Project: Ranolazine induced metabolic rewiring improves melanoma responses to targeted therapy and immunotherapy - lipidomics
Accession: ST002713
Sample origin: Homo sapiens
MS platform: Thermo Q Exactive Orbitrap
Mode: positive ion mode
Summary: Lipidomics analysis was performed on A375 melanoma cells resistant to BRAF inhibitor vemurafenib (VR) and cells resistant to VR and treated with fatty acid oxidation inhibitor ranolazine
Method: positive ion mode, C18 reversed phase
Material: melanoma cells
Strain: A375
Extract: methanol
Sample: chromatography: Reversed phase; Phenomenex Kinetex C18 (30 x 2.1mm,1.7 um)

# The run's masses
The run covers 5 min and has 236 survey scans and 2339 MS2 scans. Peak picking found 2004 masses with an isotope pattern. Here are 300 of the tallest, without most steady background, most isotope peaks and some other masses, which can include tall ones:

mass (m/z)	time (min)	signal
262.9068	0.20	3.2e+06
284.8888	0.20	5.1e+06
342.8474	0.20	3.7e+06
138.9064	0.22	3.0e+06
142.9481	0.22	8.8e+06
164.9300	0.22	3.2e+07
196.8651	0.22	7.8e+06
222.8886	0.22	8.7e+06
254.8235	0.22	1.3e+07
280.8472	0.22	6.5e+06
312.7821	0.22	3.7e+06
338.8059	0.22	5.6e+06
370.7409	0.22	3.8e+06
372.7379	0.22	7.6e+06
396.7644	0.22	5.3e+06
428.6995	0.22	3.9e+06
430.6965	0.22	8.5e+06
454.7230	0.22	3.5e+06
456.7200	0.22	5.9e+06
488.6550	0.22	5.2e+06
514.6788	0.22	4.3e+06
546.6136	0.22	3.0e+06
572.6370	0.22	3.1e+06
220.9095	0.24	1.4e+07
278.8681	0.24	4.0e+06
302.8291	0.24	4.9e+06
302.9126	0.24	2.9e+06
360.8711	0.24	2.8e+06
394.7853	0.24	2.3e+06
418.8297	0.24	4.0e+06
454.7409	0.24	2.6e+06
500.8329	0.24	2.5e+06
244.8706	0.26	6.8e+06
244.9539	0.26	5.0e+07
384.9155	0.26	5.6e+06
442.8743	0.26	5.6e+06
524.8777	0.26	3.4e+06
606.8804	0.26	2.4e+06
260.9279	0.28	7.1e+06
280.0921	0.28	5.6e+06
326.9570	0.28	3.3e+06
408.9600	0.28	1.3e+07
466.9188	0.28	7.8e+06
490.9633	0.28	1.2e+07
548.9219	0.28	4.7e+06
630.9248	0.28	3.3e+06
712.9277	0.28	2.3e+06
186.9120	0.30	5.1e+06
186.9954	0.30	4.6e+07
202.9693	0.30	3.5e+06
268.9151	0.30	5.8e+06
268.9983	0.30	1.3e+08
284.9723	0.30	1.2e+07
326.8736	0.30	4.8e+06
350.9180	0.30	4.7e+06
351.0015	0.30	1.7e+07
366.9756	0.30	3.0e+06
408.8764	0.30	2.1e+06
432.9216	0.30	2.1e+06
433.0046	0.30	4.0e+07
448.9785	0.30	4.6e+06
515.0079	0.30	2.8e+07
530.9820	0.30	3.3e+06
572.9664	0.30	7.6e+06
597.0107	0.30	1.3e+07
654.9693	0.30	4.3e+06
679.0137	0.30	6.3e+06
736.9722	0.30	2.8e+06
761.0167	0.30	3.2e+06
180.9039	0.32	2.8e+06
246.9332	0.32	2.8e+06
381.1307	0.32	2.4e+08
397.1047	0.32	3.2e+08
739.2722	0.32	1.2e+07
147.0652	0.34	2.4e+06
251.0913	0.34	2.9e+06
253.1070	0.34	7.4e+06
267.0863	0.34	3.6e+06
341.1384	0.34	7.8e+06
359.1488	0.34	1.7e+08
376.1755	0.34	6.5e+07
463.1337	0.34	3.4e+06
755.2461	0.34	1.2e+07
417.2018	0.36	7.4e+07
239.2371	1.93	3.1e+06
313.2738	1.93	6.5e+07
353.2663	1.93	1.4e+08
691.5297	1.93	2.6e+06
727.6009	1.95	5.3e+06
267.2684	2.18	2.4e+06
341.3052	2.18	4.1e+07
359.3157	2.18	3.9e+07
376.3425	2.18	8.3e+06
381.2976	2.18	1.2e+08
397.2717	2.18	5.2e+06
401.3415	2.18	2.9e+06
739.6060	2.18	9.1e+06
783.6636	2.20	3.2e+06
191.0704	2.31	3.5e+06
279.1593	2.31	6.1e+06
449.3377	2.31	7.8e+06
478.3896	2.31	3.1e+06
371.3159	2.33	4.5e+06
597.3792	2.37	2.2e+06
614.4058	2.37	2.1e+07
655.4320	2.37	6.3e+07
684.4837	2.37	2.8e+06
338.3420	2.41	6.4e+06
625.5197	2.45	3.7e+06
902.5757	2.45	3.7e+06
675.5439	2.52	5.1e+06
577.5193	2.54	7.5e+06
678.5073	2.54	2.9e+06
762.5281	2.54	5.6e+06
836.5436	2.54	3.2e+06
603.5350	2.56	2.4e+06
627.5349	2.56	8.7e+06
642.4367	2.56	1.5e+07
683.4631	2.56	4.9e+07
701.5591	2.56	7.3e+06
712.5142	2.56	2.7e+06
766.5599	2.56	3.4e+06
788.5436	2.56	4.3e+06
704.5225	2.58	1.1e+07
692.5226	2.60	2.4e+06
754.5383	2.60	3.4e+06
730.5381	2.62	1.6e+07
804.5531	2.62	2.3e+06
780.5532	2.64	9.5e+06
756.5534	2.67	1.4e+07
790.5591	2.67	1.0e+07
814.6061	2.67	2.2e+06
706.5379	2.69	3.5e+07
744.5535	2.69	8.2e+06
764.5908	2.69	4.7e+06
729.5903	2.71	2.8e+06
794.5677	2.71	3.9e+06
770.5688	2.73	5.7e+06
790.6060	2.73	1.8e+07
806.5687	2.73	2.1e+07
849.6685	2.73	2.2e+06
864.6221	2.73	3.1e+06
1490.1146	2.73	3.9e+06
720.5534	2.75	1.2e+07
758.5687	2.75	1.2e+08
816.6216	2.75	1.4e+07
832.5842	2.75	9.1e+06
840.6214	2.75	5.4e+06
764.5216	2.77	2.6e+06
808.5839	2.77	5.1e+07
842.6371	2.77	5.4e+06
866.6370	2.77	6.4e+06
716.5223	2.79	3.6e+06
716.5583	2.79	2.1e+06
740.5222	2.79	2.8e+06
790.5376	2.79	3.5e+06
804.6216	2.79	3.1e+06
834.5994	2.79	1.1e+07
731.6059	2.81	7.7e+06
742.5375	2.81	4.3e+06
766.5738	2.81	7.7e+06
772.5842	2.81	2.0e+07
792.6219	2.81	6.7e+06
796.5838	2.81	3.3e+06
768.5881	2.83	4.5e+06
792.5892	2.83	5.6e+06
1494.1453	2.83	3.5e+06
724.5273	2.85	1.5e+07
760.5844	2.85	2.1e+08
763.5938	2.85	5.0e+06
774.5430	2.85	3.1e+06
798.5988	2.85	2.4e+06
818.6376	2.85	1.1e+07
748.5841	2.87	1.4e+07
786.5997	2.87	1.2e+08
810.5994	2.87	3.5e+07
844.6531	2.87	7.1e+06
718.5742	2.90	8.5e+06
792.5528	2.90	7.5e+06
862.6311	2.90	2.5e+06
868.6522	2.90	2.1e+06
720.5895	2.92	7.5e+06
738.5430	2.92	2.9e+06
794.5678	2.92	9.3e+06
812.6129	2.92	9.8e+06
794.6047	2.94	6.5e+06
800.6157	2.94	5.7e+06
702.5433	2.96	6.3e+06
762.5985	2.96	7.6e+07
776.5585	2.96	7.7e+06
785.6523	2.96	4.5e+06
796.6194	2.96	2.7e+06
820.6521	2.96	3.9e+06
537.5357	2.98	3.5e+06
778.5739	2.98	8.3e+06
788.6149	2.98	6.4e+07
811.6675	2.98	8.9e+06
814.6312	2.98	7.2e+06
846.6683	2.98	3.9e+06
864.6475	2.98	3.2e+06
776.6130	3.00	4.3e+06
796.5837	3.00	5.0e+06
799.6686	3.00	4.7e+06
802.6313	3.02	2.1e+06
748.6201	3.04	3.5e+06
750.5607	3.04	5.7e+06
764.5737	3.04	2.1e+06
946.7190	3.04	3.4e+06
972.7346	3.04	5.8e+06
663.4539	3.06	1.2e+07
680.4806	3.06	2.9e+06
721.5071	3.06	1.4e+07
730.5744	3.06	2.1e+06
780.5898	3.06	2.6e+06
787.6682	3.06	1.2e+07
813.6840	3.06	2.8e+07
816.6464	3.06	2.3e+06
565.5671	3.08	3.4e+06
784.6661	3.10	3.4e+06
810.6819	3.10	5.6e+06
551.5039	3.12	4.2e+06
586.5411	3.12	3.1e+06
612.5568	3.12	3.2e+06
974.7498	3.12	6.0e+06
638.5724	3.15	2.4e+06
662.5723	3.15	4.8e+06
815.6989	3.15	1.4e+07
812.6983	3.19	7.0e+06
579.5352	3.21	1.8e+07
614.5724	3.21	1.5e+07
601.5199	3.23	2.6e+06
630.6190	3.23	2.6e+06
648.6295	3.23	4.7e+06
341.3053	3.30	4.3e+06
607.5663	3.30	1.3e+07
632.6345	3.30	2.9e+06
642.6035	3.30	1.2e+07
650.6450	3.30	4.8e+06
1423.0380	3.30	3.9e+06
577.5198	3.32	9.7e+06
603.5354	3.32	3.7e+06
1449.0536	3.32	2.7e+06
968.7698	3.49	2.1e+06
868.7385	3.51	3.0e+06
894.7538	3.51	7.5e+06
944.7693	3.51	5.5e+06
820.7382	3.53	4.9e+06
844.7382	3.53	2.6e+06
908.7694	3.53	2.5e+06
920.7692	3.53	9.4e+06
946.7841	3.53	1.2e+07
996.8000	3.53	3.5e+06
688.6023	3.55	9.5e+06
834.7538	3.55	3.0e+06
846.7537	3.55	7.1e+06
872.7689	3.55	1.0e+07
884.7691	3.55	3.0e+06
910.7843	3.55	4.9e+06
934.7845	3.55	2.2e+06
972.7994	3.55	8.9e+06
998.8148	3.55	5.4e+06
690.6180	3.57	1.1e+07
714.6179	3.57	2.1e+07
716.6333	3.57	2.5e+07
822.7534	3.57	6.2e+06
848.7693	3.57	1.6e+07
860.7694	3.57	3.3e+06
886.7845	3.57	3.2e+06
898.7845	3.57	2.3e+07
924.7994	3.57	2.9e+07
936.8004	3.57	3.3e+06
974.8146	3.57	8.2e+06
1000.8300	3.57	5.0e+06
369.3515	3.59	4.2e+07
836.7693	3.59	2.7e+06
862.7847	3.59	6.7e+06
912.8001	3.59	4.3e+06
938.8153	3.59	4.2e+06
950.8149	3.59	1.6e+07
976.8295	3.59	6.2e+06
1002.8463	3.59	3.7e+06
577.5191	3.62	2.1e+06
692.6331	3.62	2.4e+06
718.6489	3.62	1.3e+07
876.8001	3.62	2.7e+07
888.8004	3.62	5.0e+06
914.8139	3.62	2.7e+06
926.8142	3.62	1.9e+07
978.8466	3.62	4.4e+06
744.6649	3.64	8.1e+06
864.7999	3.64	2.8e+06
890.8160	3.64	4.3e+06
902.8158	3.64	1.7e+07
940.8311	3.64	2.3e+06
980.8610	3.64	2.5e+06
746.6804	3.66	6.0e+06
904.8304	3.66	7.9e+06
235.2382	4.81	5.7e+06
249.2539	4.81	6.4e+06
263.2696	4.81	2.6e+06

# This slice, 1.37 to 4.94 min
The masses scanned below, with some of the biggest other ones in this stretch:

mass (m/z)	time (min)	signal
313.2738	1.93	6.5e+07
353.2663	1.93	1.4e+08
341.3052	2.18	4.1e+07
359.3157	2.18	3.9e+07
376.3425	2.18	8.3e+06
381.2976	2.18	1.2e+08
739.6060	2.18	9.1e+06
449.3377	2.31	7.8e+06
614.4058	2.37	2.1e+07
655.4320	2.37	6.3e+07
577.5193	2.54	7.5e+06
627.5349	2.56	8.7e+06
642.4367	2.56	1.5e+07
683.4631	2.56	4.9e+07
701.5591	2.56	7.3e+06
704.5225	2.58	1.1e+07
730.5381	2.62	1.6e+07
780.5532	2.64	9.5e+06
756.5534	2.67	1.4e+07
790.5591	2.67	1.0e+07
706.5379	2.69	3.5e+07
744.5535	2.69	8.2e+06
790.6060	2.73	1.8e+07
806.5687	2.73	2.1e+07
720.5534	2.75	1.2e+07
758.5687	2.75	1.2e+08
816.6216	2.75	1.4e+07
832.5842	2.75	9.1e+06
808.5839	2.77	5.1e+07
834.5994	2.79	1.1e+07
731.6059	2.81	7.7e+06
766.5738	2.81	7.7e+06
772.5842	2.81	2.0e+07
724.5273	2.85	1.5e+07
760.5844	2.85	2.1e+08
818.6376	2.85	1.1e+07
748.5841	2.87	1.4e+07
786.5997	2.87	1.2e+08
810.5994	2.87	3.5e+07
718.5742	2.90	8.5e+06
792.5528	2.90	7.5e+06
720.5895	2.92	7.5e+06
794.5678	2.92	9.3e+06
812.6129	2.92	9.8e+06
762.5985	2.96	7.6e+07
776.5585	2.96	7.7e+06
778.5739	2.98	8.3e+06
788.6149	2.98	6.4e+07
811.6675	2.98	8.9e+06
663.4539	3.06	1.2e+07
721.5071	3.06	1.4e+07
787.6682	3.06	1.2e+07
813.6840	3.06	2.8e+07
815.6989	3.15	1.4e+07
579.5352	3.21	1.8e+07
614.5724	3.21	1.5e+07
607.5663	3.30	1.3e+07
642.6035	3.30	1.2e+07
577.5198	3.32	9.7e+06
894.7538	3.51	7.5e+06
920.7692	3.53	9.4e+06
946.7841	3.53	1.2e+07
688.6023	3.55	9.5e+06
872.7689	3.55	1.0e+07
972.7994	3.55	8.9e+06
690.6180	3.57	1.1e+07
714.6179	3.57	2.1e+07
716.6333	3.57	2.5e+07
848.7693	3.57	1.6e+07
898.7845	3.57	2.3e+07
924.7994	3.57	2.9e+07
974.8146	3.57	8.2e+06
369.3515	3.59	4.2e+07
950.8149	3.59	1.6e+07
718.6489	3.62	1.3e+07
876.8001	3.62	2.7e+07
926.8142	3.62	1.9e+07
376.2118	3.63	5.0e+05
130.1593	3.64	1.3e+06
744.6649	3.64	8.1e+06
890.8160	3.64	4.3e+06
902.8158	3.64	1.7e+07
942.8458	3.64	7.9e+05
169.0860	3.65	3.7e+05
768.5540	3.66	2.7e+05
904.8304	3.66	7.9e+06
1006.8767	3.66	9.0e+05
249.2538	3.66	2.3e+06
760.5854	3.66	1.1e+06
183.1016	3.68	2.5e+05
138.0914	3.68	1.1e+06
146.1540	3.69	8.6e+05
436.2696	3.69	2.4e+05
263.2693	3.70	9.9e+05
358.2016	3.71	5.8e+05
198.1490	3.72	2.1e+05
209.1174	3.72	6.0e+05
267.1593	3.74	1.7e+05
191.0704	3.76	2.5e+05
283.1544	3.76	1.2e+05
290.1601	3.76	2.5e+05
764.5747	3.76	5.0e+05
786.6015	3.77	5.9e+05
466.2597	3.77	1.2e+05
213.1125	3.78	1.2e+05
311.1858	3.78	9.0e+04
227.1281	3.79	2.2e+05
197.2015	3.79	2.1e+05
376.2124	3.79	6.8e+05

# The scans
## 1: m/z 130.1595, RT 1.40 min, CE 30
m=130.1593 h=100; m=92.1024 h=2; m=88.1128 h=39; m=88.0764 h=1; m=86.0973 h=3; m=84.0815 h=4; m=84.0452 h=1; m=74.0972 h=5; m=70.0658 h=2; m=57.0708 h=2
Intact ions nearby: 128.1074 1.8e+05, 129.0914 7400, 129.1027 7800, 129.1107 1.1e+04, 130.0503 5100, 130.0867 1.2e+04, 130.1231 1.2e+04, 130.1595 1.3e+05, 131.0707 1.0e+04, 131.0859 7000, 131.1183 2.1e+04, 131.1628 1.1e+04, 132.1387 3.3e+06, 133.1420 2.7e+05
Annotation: Composition C8H20N+; not identified further. (p = 1.00). Likely class: Organonitrogen compounds.
Peaks:
  m/z 130.1593 C8H20N+ precursor
  m/z 88.1128 C5H14N+
  m/z 86.0973 C5H12N+
  m/z 74.0972 C4H12N+

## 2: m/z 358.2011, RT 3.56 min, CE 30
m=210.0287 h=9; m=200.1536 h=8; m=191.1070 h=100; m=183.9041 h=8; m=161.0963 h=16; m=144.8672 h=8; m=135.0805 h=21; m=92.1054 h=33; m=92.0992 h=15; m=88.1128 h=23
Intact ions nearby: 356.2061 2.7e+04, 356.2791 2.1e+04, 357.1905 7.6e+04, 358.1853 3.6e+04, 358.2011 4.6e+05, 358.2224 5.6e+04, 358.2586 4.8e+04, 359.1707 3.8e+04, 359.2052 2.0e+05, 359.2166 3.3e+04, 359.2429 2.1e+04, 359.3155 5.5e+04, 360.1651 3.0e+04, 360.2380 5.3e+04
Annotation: Composition C21H28NO4+; not identified further. Another ion of the same compound would help confirm this. (p = 0.97).
Peaks:
  m/z 191.1070 C12H15O2+
  m/z 161.0963 C11H13O+
  m/z 135.0805 C9H11O+
  m/z 88.1128 C5H14N+

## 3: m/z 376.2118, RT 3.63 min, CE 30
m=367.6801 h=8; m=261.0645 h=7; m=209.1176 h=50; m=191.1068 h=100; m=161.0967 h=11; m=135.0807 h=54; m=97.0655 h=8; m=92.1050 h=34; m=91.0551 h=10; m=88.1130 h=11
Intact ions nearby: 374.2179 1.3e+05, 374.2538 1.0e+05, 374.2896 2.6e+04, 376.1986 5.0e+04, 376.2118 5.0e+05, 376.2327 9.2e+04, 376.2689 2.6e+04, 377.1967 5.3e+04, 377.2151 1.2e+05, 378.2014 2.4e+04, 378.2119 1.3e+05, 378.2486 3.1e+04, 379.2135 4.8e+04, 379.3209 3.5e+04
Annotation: [M+NH4]+ of C21H26O5, probably Bisphenol A (2,3-dihydroxypropyl) glycidyl ether, CC(C)(c1ccc(OCC(O)CO)cc1)c1ccc(OCC2CO2)cc1. (p = 0.86). Likely class: Benzene and substituted derivatives.
Peaks:
  m/z 209.1176 C12H17O3+ (piece *C(C)(C)c1ccc(OCC(O)CO)cc1)
  m/z 191.1068 C12H15O2+ (piece *C(C)(C)c1ccc(OCC2CO2)cc1)
  m/z 161.0967 C11H13O+
  m/z 135.0807 C9H11O+
  m/z 97.0655 C6H9O+
  m/z 91.0551 C7H7+
Structure candidates for C21H26O5 [M+NH4]+, most likely first:
  Bisphenol A (2,3-dihydroxypropyl) glycidyl ether, CC(C)(c1ccc(OCC(O)CO)cc1)c1ccc(OCC2CO2)cc1 (0.86)
  none of these (0.14)

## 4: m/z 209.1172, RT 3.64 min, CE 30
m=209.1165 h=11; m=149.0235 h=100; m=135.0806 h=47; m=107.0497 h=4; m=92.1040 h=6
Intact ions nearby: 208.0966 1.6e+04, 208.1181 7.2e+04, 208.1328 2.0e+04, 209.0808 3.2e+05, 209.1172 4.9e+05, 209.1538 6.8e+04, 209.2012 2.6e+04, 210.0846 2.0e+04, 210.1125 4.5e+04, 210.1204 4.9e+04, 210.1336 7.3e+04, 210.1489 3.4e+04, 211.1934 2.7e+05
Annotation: Composition C12H17O3+; not identified further. Possibly formed in the source. Much of the strong signal is not assigned to this ion.

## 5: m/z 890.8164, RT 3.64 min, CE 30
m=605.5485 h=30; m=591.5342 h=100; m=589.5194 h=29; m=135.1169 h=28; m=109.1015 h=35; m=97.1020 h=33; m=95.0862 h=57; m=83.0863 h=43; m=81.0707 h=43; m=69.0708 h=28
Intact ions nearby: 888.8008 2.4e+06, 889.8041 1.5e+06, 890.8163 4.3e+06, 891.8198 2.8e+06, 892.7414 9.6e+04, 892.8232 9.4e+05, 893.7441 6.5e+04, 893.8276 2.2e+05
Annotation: Level 3: TG 53:2 | C56H104O6 | [M+NH4]+.
Peaks:
  m/z 589.5194 C38H69O4+
  m/z 135.1169 C10H15+
  m/z 109.1015 C8H13+
  m/z 97.1020 C7H13+
  m/z 95.0862 C7H11+
  m/z 83.0863 C6H11+
  m/z 81.0707 C6H9+
  m/z 69.0708 C5H9+

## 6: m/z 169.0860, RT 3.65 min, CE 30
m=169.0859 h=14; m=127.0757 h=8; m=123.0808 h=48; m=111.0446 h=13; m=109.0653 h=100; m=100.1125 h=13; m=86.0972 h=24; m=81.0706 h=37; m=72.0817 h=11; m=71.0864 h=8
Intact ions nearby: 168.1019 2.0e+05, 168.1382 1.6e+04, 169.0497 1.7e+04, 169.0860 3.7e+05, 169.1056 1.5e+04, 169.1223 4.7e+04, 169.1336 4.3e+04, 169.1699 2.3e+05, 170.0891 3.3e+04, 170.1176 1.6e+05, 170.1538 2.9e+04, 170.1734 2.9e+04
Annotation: Formula only (level 4): ion C9H13O3+; adduct uncertain.
Peaks:
  m/z 169.0859 C9H13O3+ precursor
  m/z 127.0757 C7H11O2+
  m/z 123.0808 C8H11O+
  m/z 111.0446 C6H7O2+
  m/z 109.0653 C7H9O+
  m/z 81.0706 C6H9+
  m/z 71.0864 C5H11+

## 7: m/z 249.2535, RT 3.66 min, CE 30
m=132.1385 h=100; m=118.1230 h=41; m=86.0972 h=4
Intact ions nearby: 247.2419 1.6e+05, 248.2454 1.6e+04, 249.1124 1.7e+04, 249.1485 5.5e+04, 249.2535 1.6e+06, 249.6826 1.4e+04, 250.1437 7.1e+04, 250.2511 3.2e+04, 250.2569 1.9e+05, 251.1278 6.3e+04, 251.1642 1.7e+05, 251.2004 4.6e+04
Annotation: Low-mass fragments fit 132.1385 C7H18NO+, 118.1230 C6H16NO+.

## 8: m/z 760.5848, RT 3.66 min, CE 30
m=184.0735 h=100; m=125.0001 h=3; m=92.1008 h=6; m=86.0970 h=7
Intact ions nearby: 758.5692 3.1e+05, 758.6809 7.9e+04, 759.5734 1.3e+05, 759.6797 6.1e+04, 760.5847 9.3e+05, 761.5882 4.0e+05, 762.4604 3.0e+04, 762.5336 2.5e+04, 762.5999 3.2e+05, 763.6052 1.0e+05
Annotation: Lipid: PC 34:1 (C42H82NO8P, [M+H]+).
Peaks:
  m/z 184.0735 C5H15NO4P+
  m/z 86.0970 C5H12N+

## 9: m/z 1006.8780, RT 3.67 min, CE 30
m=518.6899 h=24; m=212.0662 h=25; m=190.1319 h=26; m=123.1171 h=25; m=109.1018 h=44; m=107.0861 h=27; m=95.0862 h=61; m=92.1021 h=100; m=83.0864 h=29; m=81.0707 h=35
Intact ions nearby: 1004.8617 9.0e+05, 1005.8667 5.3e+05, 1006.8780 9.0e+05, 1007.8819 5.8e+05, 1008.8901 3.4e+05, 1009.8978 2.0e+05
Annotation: Tentative composition C65H116NO6+. (p = 0.76).
Peaks:
  m/z 123.1171 C9H15+
  m/z 109.1018 C8H13+
  m/z 107.0861 C8H11+
  m/z 95.0862 C7H11+
  m/z 83.0864 C6H11+
  m/z 81.0707 C6H9+

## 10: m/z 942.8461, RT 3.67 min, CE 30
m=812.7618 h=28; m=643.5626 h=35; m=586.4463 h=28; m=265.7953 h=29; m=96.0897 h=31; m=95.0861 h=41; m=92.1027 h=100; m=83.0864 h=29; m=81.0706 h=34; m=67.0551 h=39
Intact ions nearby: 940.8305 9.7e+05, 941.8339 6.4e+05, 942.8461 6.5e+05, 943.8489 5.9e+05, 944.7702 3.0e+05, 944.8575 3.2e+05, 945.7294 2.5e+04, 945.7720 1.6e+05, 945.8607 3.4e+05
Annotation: Tentative composition C60H112NO6+.

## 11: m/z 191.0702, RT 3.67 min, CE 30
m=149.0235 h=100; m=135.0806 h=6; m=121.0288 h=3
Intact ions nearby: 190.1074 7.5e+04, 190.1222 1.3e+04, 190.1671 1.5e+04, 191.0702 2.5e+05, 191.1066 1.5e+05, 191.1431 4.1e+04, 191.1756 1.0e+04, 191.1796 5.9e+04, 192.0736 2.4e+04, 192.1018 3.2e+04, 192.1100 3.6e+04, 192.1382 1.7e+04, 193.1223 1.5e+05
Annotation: Composition C11H11O3+; not identified further. (p = 0.96).
Peaks:
  m/z 149.0235 C8H5O3+
  m/z 135.0806 C9H11O+
Structure candidates for C11H12O4 [M+H-H2O]+, most likely first:
  2-propoxycarbonylbenzoic acid, CCCOC(=O)c1ccccc1C(=O)O (0.24)
  none of these (0.76)

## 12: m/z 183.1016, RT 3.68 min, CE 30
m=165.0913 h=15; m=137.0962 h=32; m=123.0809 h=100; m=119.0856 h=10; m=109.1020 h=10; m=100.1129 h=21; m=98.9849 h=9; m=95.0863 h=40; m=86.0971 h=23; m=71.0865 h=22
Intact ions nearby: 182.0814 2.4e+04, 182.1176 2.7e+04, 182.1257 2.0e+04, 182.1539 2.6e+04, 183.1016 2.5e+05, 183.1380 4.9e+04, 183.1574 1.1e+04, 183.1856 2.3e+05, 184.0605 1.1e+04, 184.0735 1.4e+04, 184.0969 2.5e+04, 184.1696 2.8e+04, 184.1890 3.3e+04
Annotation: Precursor loses CH2O2 to 137.0962, C2H4O2 to 123.0809. Low-mass fragments fit 119.0856 C9H11+, 109.1020 C8H13+, 95.0863 C7H11+, 71.0865 C5H11+. The spectrum may be mixed.

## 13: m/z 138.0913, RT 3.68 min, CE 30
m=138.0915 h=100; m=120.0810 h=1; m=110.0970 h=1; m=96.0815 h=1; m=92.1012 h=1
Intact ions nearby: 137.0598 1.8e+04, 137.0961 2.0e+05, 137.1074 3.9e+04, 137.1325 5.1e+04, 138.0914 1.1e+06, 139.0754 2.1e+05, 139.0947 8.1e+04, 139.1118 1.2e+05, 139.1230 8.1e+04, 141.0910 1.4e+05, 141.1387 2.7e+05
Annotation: Composition C8H12NO+; not identified further. (p = 0.99).
Peaks:
  m/z 138.0915 C8H12NO+ precursor
  m/z 120.0810 C8H10N+
  m/z 110.0970 C7H12N+
  m/z 96.0815 C6H10N+

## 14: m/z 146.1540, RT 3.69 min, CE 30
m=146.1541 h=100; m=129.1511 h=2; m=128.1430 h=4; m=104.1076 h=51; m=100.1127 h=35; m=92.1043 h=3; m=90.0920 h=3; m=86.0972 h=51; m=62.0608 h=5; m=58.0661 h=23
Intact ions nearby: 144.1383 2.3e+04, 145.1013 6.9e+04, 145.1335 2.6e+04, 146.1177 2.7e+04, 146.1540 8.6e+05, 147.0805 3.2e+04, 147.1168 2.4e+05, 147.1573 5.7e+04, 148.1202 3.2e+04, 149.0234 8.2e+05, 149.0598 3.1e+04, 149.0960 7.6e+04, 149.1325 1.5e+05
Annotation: Likely formula C8H19NO ([M+H]+, ion C8H20NO+). (p = 0.90). Likely class: Organonitrogen compounds.
Peaks:
  m/z 146.1541 C8H20NO+ precursor
  m/z 104.1076 C5H14NO+
  m/z 100.1127 C6H14N+
  m/z 90.0920 C4H12NO+
  m/z 86.0972 C5H12N+
  m/z 62.0608 C2H8NO+
  m/z 58.0661 C3H8N+
Structure candidates for C8H19NO [M+H]+, most likely first:
  N-ethyl-N-propylpropan-1-amine oxide, CCC[N+]([O-])(CC)CCC (0.31)
  CCCC[N+](C)([O-])CCC (in silico) (0.06)
  none of these (0.63)

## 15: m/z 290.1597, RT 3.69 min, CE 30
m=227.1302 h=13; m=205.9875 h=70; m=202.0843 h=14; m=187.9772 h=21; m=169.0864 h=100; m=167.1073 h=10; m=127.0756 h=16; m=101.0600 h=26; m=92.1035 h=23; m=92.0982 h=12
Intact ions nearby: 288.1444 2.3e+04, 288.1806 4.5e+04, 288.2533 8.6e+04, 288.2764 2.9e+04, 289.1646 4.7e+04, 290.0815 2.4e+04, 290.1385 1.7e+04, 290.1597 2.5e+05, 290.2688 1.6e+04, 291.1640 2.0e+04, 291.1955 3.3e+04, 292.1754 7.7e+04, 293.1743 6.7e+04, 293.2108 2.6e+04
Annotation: Tentative composition C13H24NO6+. This spectrum alone may not be enough to confirm it. (p = 0.82).
Peaks:
  m/z 227.1302 C12H19O4+
  m/z 169.0864 C9H13O3+
  m/z 167.1073 C10H15O2+
  m/z 127.0756 C7H11O2+
  m/z 101.0600 C5H9O2+

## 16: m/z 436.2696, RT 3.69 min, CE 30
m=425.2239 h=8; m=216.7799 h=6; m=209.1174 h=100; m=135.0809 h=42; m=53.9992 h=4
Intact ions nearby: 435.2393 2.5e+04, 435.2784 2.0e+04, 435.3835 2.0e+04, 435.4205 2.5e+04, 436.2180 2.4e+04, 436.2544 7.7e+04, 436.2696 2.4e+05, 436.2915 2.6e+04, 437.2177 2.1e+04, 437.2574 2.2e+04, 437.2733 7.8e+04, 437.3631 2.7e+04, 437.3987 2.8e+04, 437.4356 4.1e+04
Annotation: Tentative composition C24H38NO6+. (p = 0.69).
Peaks:
  m/z 209.1174 C12H17O3+
  m/z 135.0809 C9H11O+

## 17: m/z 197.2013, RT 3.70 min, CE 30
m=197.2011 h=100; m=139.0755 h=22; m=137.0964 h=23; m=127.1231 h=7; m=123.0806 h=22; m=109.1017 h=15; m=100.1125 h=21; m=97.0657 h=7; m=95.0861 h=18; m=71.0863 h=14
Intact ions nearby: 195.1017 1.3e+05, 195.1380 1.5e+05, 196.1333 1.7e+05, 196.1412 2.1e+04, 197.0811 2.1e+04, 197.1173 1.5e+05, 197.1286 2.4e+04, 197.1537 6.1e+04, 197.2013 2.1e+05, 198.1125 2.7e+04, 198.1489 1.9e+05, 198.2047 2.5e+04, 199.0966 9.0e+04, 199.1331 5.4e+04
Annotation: Tentative composition C12H25N2+. This spectrum alone may not be enough to confirm it. The spectrum may be mixed.

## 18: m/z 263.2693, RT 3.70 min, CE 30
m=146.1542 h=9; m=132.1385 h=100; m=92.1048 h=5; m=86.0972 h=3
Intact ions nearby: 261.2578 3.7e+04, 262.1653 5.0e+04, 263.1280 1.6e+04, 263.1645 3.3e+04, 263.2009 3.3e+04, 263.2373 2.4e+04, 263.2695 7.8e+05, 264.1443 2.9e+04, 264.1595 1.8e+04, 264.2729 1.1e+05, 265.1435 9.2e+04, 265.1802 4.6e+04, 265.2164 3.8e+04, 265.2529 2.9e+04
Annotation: The ion at 132.1385 would be the monomer if this is a proton-bound dimer. Low-mass fragments fit 146.1542 C8H20NO+, 132.1385 C7H18NO+.

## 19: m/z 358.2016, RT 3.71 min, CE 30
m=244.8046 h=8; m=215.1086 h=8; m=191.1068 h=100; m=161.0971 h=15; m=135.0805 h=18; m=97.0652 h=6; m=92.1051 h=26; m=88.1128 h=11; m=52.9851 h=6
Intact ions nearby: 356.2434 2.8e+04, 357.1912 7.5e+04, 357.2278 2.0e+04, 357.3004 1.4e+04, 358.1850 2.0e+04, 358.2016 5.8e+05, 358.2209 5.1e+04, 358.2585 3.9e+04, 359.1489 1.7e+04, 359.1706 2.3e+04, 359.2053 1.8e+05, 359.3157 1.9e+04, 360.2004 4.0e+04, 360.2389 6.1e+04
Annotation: Composition C21H28NO4+; not identified further. (p = 1.00). Likely class: Benzene and substituted derivatives.
Peaks:
  m/z 215.1086 C14H15O2+
  m/z 191.1068 C12H15O2+
  m/z 161.0971 C11H13O+
  m/z 135.0805 C9H11O+
  m/z 97.0652 C6H9O+

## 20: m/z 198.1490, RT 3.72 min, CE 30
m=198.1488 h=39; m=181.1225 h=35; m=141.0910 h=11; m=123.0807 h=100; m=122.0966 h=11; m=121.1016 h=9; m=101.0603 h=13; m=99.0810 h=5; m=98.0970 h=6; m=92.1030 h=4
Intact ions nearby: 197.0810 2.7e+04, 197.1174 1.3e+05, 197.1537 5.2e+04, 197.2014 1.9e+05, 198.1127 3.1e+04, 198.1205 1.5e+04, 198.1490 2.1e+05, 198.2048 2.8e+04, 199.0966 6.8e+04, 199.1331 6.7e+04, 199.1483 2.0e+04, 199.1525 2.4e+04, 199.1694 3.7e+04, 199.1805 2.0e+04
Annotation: Composition C11H20NO2+; not identified further. (p = 1.00).
Peaks:
  m/z 198.1488 C11H20NO2+ precursor
  m/z 181.1225 C11H17O2+
  m/z 141.0910 C8H13O2+
  m/z 123.0807 C8H11O+
  m/z 122.0966 C8H12N+
  m/z 121.1016 C9H13+
  m/z 101.0603 C5H9O2+
  m/z 99.0810 C6H11O+
  m/z 98.0970 C6H12N+

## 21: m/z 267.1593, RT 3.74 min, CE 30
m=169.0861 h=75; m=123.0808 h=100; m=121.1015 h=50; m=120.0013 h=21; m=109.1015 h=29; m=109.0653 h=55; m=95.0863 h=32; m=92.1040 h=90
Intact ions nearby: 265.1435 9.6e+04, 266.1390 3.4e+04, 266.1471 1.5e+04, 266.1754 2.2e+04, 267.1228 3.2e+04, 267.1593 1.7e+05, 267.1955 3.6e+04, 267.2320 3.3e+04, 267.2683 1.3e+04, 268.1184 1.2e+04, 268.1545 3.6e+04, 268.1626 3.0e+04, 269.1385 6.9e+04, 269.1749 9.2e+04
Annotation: Composition C15H23O4+; not identified further. (p = 1.00).
Peaks:
  m/z 169.0861 C9H13O3+
  m/z 123.0808 C8H11O+
  m/z 121.1015 C9H13+
  m/z 109.1015 C8H13+
  m/z 109.0653 C7H9O+
  m/z 95.0863 C7H11+

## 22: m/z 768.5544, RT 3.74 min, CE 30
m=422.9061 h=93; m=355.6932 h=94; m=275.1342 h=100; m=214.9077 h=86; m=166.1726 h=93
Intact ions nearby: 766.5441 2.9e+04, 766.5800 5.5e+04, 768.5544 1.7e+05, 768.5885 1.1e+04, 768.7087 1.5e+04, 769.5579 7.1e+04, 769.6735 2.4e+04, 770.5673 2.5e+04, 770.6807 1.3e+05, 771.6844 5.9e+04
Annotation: Tentative composition C43H79NO8P+. Much of the strong signal is not assigned to this ion.

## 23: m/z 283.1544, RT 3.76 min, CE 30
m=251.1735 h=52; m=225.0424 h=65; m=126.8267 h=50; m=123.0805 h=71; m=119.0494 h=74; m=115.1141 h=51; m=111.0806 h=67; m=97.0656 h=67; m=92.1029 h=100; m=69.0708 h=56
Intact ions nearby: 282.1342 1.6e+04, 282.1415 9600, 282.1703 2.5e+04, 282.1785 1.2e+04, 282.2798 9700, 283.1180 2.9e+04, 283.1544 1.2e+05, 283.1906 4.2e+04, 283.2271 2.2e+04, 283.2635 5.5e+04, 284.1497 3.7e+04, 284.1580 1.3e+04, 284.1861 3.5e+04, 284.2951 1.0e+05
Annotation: Tentative composition C15H23O5+. This scan alone may not settle the call. Much of the strong signal is not assigned to this ion. The spectrum may be mixed.

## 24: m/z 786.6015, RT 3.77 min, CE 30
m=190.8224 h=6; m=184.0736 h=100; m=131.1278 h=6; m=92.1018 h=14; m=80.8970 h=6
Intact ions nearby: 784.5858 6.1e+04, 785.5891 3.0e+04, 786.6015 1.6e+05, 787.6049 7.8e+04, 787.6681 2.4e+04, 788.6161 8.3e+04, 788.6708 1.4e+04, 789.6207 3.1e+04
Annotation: PC 36:2, C44H84NO8P, [M+H]+; phosphatidylcholine by its class-specific fragments.
Peaks:
  m/z 184.0736 C5H15NO4P+

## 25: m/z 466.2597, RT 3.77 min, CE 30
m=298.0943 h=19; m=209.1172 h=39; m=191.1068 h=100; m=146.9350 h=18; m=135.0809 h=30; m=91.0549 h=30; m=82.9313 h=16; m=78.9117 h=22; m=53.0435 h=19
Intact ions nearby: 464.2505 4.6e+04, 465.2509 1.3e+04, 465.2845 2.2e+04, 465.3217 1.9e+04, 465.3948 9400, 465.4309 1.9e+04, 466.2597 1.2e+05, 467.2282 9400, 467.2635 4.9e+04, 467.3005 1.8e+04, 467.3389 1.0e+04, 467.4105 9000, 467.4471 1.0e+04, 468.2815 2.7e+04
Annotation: Tentative composition C28H36NO5+. Another ion of the same compound would help confirm this. (p = 0.64).
Peaks:
  m/z 191.1068 C12H15O2+
  m/z 135.0809 C9H11O+
  m/z 91.0549 C7H7+

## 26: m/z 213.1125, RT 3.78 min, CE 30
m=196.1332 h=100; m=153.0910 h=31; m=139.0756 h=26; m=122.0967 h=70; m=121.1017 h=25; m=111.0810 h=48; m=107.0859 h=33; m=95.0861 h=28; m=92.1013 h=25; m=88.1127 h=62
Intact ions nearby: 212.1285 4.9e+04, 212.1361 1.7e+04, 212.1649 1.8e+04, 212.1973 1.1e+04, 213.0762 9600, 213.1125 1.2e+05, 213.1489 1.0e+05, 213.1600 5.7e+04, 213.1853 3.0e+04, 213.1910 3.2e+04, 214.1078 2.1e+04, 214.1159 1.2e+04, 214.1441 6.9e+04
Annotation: Tentative composition C11H17O4+. This spectrum alone may not be enough to confirm it. The spectrum may be mixed.

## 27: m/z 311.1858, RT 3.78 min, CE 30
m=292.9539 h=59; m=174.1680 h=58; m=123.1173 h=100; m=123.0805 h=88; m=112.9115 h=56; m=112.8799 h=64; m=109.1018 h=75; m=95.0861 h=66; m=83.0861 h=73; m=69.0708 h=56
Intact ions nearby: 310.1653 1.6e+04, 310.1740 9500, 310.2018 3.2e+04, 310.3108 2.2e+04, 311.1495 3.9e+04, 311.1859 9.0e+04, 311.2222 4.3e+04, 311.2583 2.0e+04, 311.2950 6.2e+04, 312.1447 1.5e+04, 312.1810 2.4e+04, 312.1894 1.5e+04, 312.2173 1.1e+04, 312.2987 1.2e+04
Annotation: Tentative composition C17H27O5+. This spectrum alone may not be enough to confirm it. (p = 0.82) The spectrum may be mixed.
Peaks:
  m/z 123.1173 C9H15+
  m/z 123.0805 C8H11O+
  m/z 109.1018 C8H13+
  m/z 95.0861 C7H11+
  m/z 83.0861 C6H11+
  m/z 69.0708 C5H9+

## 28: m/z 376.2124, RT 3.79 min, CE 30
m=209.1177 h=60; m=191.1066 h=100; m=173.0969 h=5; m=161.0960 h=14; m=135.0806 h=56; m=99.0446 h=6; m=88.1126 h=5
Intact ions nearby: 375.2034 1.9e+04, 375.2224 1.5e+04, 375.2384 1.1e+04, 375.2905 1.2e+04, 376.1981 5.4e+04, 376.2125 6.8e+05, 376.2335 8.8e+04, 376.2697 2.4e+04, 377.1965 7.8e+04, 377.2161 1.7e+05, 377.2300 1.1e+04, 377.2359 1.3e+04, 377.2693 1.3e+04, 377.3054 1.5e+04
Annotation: Bisphenol A (2,3-dihydroxypropyl) glycidyl ether, C21H26O5, [M+NH4]+, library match (level 2). SMILES CC(C)(c1ccc(OCC(O)CO)cc1)c1ccc(OCC2CO2)cc1.
Peaks:
  m/z 209.1177 C12H17O3+ (piece *C(C)(C)c1ccc(OCC(O)CO)cc1)
  m/z 173.0969 C12H13O+
  m/z 161.0960 C11H13O+
  m/z 135.0806 C9H11O+

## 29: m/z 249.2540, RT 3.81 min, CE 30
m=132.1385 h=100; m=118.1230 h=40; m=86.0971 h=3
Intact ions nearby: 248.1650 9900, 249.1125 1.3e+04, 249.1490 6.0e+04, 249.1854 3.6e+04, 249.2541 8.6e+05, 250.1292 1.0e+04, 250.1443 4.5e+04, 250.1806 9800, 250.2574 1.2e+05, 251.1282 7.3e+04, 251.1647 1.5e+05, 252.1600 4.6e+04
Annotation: Low-mass fragments fit 132.1385 C7H18NO+, 118.1230 C6H16NO+.

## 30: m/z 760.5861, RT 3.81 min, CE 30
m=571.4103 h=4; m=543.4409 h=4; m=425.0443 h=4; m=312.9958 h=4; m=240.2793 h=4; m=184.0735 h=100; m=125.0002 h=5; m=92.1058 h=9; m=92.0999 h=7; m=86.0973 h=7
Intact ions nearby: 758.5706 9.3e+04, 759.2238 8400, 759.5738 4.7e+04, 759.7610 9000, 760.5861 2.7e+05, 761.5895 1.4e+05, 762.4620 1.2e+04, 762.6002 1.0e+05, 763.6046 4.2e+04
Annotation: [M+H]+ of PC 34:1, C42H82NO8P (rule-based lipid annotation).
Peaks:
  m/z 184.0735 C5H15NO4P+
  m/z 125.0002 C2H6O4P+
  m/z 86.0973 C5H12N+

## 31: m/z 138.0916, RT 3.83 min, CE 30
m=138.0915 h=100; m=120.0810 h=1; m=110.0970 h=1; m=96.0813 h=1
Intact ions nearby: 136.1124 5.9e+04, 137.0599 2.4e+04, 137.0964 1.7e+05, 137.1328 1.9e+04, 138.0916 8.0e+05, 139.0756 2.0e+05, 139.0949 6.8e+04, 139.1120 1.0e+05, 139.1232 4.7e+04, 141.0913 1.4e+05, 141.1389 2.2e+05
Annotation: Composition C8H12NO+; not identified further. (p = 1.00).
Peaks:
  m/z 138.0915 C8H12NO+ precursor
  m/z 120.0810 C8H10N+
  m/z 110.0970 C7H12N+
  m/z 96.0813 C6H10N+
Structure candidates for C8H11NO [M+H]+, most likely first:
  1,2,3,4,5,6-hexahydro-7H-cyclopenta[b]pyridin-7-one, O=C1CCC2=C1NCCC2 (0.18)
  none of these (0.82)

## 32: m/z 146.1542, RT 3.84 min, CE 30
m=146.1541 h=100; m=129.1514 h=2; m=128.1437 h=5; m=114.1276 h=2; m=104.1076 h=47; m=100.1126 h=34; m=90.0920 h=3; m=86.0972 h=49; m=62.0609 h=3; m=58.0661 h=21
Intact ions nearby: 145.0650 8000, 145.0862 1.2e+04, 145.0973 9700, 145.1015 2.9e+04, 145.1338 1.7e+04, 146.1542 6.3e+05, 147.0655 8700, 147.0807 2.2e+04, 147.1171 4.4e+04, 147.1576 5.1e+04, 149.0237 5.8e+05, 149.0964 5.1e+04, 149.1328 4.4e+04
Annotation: Likely formula C8H19NO ([M+H]+, ion C8H20NO+). (p = 0.90). Likely class: Organonitrogen compounds.
Peaks:
  m/z 146.1541 C8H20NO+ precursor
  m/z 128.1437 C8H18N+
  m/z 114.1276 C7H16N+
  m/z 104.1076 C5H14NO+
  m/z 100.1126 C6H14N+
  m/z 90.0920 C4H12NO+
  m/z 86.0972 C5H12N+
  m/z 62.0609 C2H8NO+
  m/z 58.0661 C3H8N+
Structure candidates for C8H19NO [M+H]+, most likely first:
  N-ethyl-N-propylpropan-1-amine oxide, CCC[N+]([O-])(CC)CCC (0.31)
  CCCC[N+](C)([O-])CCC (in silico) (0.06)
  none of these (0.63)

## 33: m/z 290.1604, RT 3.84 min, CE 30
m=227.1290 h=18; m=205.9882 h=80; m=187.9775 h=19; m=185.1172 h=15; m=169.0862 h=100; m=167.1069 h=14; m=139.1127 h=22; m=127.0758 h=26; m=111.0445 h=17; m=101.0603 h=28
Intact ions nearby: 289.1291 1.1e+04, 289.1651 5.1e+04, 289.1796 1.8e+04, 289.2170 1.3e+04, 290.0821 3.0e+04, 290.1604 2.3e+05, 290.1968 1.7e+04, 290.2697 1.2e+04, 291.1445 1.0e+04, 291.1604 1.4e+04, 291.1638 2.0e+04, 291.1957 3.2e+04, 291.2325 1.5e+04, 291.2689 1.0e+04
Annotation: Tentative composition C13H24NO6+. This spectrum alone may not be enough to confirm it. (p = 0.80).
Peaks:
  m/z 227.1290 C12H19O4+
  m/z 169.0862 C9H13O3+
  m/z 167.1069 C10H15O2+
  m/z 139.1127 C9H15O+
  m/z 127.0758 C7H11O2+
  m/z 111.0445 C6H7O2+
  m/z 101.0603 C5H9O2+

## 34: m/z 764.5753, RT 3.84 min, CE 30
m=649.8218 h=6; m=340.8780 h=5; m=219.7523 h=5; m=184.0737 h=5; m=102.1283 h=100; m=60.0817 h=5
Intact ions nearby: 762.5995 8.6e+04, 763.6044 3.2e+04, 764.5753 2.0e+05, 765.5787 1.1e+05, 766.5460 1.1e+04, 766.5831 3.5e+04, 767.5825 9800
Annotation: Low-mass fragments fit 102.1283 C6H16N+, 60.0817 C3H10N+.

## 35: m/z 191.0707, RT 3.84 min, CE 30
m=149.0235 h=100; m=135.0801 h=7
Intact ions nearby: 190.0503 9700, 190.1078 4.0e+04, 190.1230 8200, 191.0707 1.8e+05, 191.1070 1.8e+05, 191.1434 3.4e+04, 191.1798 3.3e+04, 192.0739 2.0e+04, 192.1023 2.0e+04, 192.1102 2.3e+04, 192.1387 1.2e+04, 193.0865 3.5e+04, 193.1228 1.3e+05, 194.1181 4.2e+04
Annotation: Composition C11H11O3+; not identified further. (p = 0.96).
Peaks:
  m/z 149.0235 C8H5O3+
Structure candidates for C11H12O4 [M+H-H2O]+, most likely first:
  2-propoxycarbonylbenzoic acid, CCCOC(=O)c1ccccc1C(=O)O (0.12)
  none of these (0.88)

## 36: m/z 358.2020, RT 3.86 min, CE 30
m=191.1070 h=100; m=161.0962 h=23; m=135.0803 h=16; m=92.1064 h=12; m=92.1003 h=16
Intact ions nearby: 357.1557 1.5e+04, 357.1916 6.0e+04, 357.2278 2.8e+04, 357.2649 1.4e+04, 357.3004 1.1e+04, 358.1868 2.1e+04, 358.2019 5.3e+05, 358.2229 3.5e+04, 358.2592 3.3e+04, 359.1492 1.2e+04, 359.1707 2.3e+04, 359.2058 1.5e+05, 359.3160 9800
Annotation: [M+NH4]+ of C21H24O4, probably Bisphenol A diglycidyl ether, CC(C)(c1ccc(OCC2CO2)cc1)c1ccc(OCC2CO2)cc1. (p = 0.88).
Peaks:
  m/z 191.1070 C12H15O2+ (piece *C(C)(C)c1ccc(OCC2CO2)cc1)
  m/z 161.0962 C11H13O+
  m/z 135.0803 C9H11O+
Structure candidates for C21H24O4 [M+NH4]+, most likely first:
  Bisphenol A diglycidyl ether, CC(C)(c1ccc(OCC2CO2)cc1)c1ccc(OCC2CO2)cc1 (0.88)
  none of these (0.12)

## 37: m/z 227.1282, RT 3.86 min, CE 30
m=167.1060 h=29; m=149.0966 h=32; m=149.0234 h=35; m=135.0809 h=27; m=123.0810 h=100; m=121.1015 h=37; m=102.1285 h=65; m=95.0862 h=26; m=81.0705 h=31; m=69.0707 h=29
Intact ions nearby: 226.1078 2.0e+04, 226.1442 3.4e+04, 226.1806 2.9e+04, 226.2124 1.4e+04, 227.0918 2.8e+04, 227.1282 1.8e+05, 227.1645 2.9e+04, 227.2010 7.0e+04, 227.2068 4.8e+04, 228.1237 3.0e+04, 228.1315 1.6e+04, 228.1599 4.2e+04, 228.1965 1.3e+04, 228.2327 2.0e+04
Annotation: Likely formula C12H18O4 ([M+H]+, ion C12H19O4+). (p = 0.94).
Peaks:
  m/z 149.0966 C10H13O+
  m/z 135.0809 C9H11O+
  m/z 123.0810 C8H11O+
  m/z 121.1015 C9H13+
  m/z 95.0862 C7H11+
  m/z 81.0705 C6H9+
  m/z 69.0707 C5H9+

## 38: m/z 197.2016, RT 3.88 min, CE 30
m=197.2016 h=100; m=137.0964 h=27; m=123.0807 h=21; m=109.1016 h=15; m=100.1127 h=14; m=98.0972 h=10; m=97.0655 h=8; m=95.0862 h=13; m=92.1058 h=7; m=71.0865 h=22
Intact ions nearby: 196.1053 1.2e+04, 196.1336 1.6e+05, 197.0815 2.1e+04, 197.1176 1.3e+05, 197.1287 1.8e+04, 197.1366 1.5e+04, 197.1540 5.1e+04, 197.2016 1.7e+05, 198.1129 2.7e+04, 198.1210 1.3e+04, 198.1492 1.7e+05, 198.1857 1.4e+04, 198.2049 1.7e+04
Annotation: Tentative composition C12H25N2+. This spectrum alone may not be enough to confirm it. The spectrum may be mixed.

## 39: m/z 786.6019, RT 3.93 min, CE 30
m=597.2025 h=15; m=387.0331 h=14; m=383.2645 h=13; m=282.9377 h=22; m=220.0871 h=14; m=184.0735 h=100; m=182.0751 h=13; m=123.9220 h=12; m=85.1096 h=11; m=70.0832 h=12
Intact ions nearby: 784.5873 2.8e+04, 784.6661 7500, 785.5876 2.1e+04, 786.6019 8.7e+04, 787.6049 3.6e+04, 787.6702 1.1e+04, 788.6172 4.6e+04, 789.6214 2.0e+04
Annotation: phosphatidylcholine; PC 36:2; C44H84NO8P; [M+H]+. Only the total of carbons and double bonds is known.
Peaks:
  m/z 184.0735 C5H15NO4P+

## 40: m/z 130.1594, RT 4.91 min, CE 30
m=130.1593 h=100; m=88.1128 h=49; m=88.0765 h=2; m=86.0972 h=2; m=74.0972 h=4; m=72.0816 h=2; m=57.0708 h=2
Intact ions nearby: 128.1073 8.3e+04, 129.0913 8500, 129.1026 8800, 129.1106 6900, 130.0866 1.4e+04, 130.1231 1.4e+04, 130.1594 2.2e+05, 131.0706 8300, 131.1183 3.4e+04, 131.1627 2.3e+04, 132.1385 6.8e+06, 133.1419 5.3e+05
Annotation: Composition C8H20N+; not identified further. (p = 1.00). Likely class: Organonitrogen compounds.
Peaks:
  m/z 130.1593 C8H20N+ precursor
  m/z 88.1128 C5H14N+
  m/z 74.0972 C4H12N+

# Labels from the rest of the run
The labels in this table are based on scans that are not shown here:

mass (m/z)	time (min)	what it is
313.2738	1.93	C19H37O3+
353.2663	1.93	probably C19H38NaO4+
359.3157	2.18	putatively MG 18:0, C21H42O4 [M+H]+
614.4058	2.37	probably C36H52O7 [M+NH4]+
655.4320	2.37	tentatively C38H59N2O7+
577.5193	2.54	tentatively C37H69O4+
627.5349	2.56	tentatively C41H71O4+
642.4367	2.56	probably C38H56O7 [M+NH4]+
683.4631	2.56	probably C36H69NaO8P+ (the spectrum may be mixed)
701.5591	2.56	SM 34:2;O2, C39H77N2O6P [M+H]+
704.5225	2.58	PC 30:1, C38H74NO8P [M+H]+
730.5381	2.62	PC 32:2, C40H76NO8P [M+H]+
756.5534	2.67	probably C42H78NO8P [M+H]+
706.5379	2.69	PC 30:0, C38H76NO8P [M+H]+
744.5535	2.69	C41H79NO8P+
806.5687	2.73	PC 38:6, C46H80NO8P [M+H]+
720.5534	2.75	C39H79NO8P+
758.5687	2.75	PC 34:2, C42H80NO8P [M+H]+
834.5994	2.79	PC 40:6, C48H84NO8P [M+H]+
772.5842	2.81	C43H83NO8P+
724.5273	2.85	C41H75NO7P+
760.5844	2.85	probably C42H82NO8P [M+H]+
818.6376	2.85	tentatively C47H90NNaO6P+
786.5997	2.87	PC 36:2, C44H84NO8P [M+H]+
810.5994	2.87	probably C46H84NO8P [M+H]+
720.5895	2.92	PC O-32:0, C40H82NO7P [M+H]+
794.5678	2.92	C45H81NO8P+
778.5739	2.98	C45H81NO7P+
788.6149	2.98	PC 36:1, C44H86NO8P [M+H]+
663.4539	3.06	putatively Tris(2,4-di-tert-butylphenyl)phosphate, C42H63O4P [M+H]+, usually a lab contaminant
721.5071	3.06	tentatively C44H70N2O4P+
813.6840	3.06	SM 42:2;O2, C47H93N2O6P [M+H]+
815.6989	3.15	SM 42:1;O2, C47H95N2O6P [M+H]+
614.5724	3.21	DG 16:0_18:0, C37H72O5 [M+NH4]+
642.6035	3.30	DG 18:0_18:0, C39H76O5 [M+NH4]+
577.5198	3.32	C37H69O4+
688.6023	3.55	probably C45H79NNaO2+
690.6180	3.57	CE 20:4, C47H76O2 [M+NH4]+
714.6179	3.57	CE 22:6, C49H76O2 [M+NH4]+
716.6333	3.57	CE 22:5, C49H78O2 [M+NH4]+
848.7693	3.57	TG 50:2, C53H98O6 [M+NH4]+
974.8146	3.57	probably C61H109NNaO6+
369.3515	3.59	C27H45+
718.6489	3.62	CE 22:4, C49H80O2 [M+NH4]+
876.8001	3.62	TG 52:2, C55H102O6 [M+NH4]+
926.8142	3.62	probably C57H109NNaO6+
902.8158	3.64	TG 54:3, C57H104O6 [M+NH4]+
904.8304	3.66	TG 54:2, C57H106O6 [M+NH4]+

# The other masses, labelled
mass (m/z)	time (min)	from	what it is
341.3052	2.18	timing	probably [M+H-H2O]+ of the molecule that gives 359.3157 (putatively MG 18:0)
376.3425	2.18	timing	probably [M+NH4]+ of the molecule that gives 359.3157 (putatively MG 18:0)
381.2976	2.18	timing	probably [M+Na]+ of the molecule that gives 359.3157 (putatively MG 18:0)
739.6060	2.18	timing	probably [2M+Na]+ of the molecule that gives 359.3157 (putatively MG 18:0)
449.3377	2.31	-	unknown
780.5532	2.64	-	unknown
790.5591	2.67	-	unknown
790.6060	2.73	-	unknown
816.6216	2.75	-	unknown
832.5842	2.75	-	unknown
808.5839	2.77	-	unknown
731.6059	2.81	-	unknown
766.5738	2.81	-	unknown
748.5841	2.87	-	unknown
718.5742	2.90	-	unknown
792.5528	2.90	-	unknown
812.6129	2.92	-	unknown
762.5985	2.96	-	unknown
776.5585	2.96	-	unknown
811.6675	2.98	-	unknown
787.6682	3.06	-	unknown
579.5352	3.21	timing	probably [M+H-H2O]+ of the molecule that gives 614.5724 (DG 16:0_18:0)
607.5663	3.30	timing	probably [M+H-H2O]+ of the molecule that gives 642.6035 (DG 18:0_18:0)
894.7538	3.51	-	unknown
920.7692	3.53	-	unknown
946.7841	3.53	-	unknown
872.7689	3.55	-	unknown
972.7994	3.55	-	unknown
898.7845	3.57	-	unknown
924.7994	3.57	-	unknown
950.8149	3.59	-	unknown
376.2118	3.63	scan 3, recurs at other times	likely Bisphenol A (2,3-dihydroxypropyl) glycidyl ether, C21H26O5 [M+NH4]+, usually a lab contaminant (perhaps background, or a peak's tail)
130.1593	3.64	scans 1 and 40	C8H20N+
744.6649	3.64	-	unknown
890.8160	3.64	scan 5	TG 53:2, C56H104O6 [M+NH4]+
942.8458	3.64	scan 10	tentatively C60H112NO6+
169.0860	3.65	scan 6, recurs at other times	C9H13O3+ (perhaps background, or a peak's tail)
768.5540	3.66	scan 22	tentatively C43H79NO8P+ (the spectrum may be mixed)
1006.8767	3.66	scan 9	tentatively C65H116NO6+
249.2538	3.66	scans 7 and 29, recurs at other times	unknown (perhaps background, or a peak's tail)
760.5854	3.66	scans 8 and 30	PC 34:1, C42H82NO8P [M+H]+
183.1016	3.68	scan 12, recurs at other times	unknown (perhaps background, or a peak's tail)
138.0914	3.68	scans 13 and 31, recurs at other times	C8H12NO+ (perhaps background, or a peak's tail)
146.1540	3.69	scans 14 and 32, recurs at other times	probably C8H19NO [M+H]+ (perhaps background, or a peak's tail)
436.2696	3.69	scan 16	tentatively C24H38NO6+
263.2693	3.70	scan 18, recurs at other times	unknown (perhaps background, or a peak's tail)
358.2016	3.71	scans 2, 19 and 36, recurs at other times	likely Bisphenol A diglycidyl ether, C21H24O4 [M+NH4]+, usually a lab contaminant (perhaps background, or a peak's tail)
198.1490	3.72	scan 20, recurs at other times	C11H20NO2+ (perhaps background, or a peak's tail)
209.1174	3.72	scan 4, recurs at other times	probably C12H17O3+ (the spectrum may be mixed) (perhaps background, or a peak's tail)
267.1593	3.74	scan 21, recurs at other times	C15H23O4+ (perhaps background, or a peak's tail)
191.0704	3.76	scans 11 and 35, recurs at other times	C11H11O3+ (perhaps background, or a peak's tail)
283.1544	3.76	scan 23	tentatively C15H23O5+ (the spectrum may be mixed)
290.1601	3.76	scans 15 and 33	tentatively C13H24NO6+
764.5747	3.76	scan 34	unknown
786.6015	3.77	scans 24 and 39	PC 36:2, C44H84NO8P [M+H]+
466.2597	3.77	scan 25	tentatively C28H36NO5+
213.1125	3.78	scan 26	tentatively C11H17O4+ (the spectrum may be mixed)
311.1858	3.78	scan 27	tentatively C17H27O5+ (the spectrum may be mixed)
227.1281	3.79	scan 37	probably C12H18O4 [M+H]+
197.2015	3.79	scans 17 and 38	tentatively C12H25N2+ (the spectrum may be mixed)
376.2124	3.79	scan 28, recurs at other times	putatively Bisphenol A (2,3-dihydroxypropyl) glycidyl ether, C21H26O5 [M+NH4]+, usually a lab contaminant (perhaps background, or a peak's tail)

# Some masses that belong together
- At 2.18 min, 5 masses probably come from one molecule, putatively MG 18:0 (C21H42O4): 359.3157 [M+H]+, 381.2976 [M+Na]+, 376.3425 [M+NH4]+, 341.3052 [M+H-H2O]+ and 739.6060 [2M+Na]+.
- At 3.21 min, 2 masses probably come from one molecule, DG 16:0_18:0 (C37H72O5): 614.5724 [M+NH4]+ and 579.5352 [M+H-H2O]+.
- At 3.30 min, 2 masses probably come from one molecule, DG 18:0_18:0 (C39H76O5): 642.6035 [M+NH4]+ and 607.5663 [M+H-H2O]+.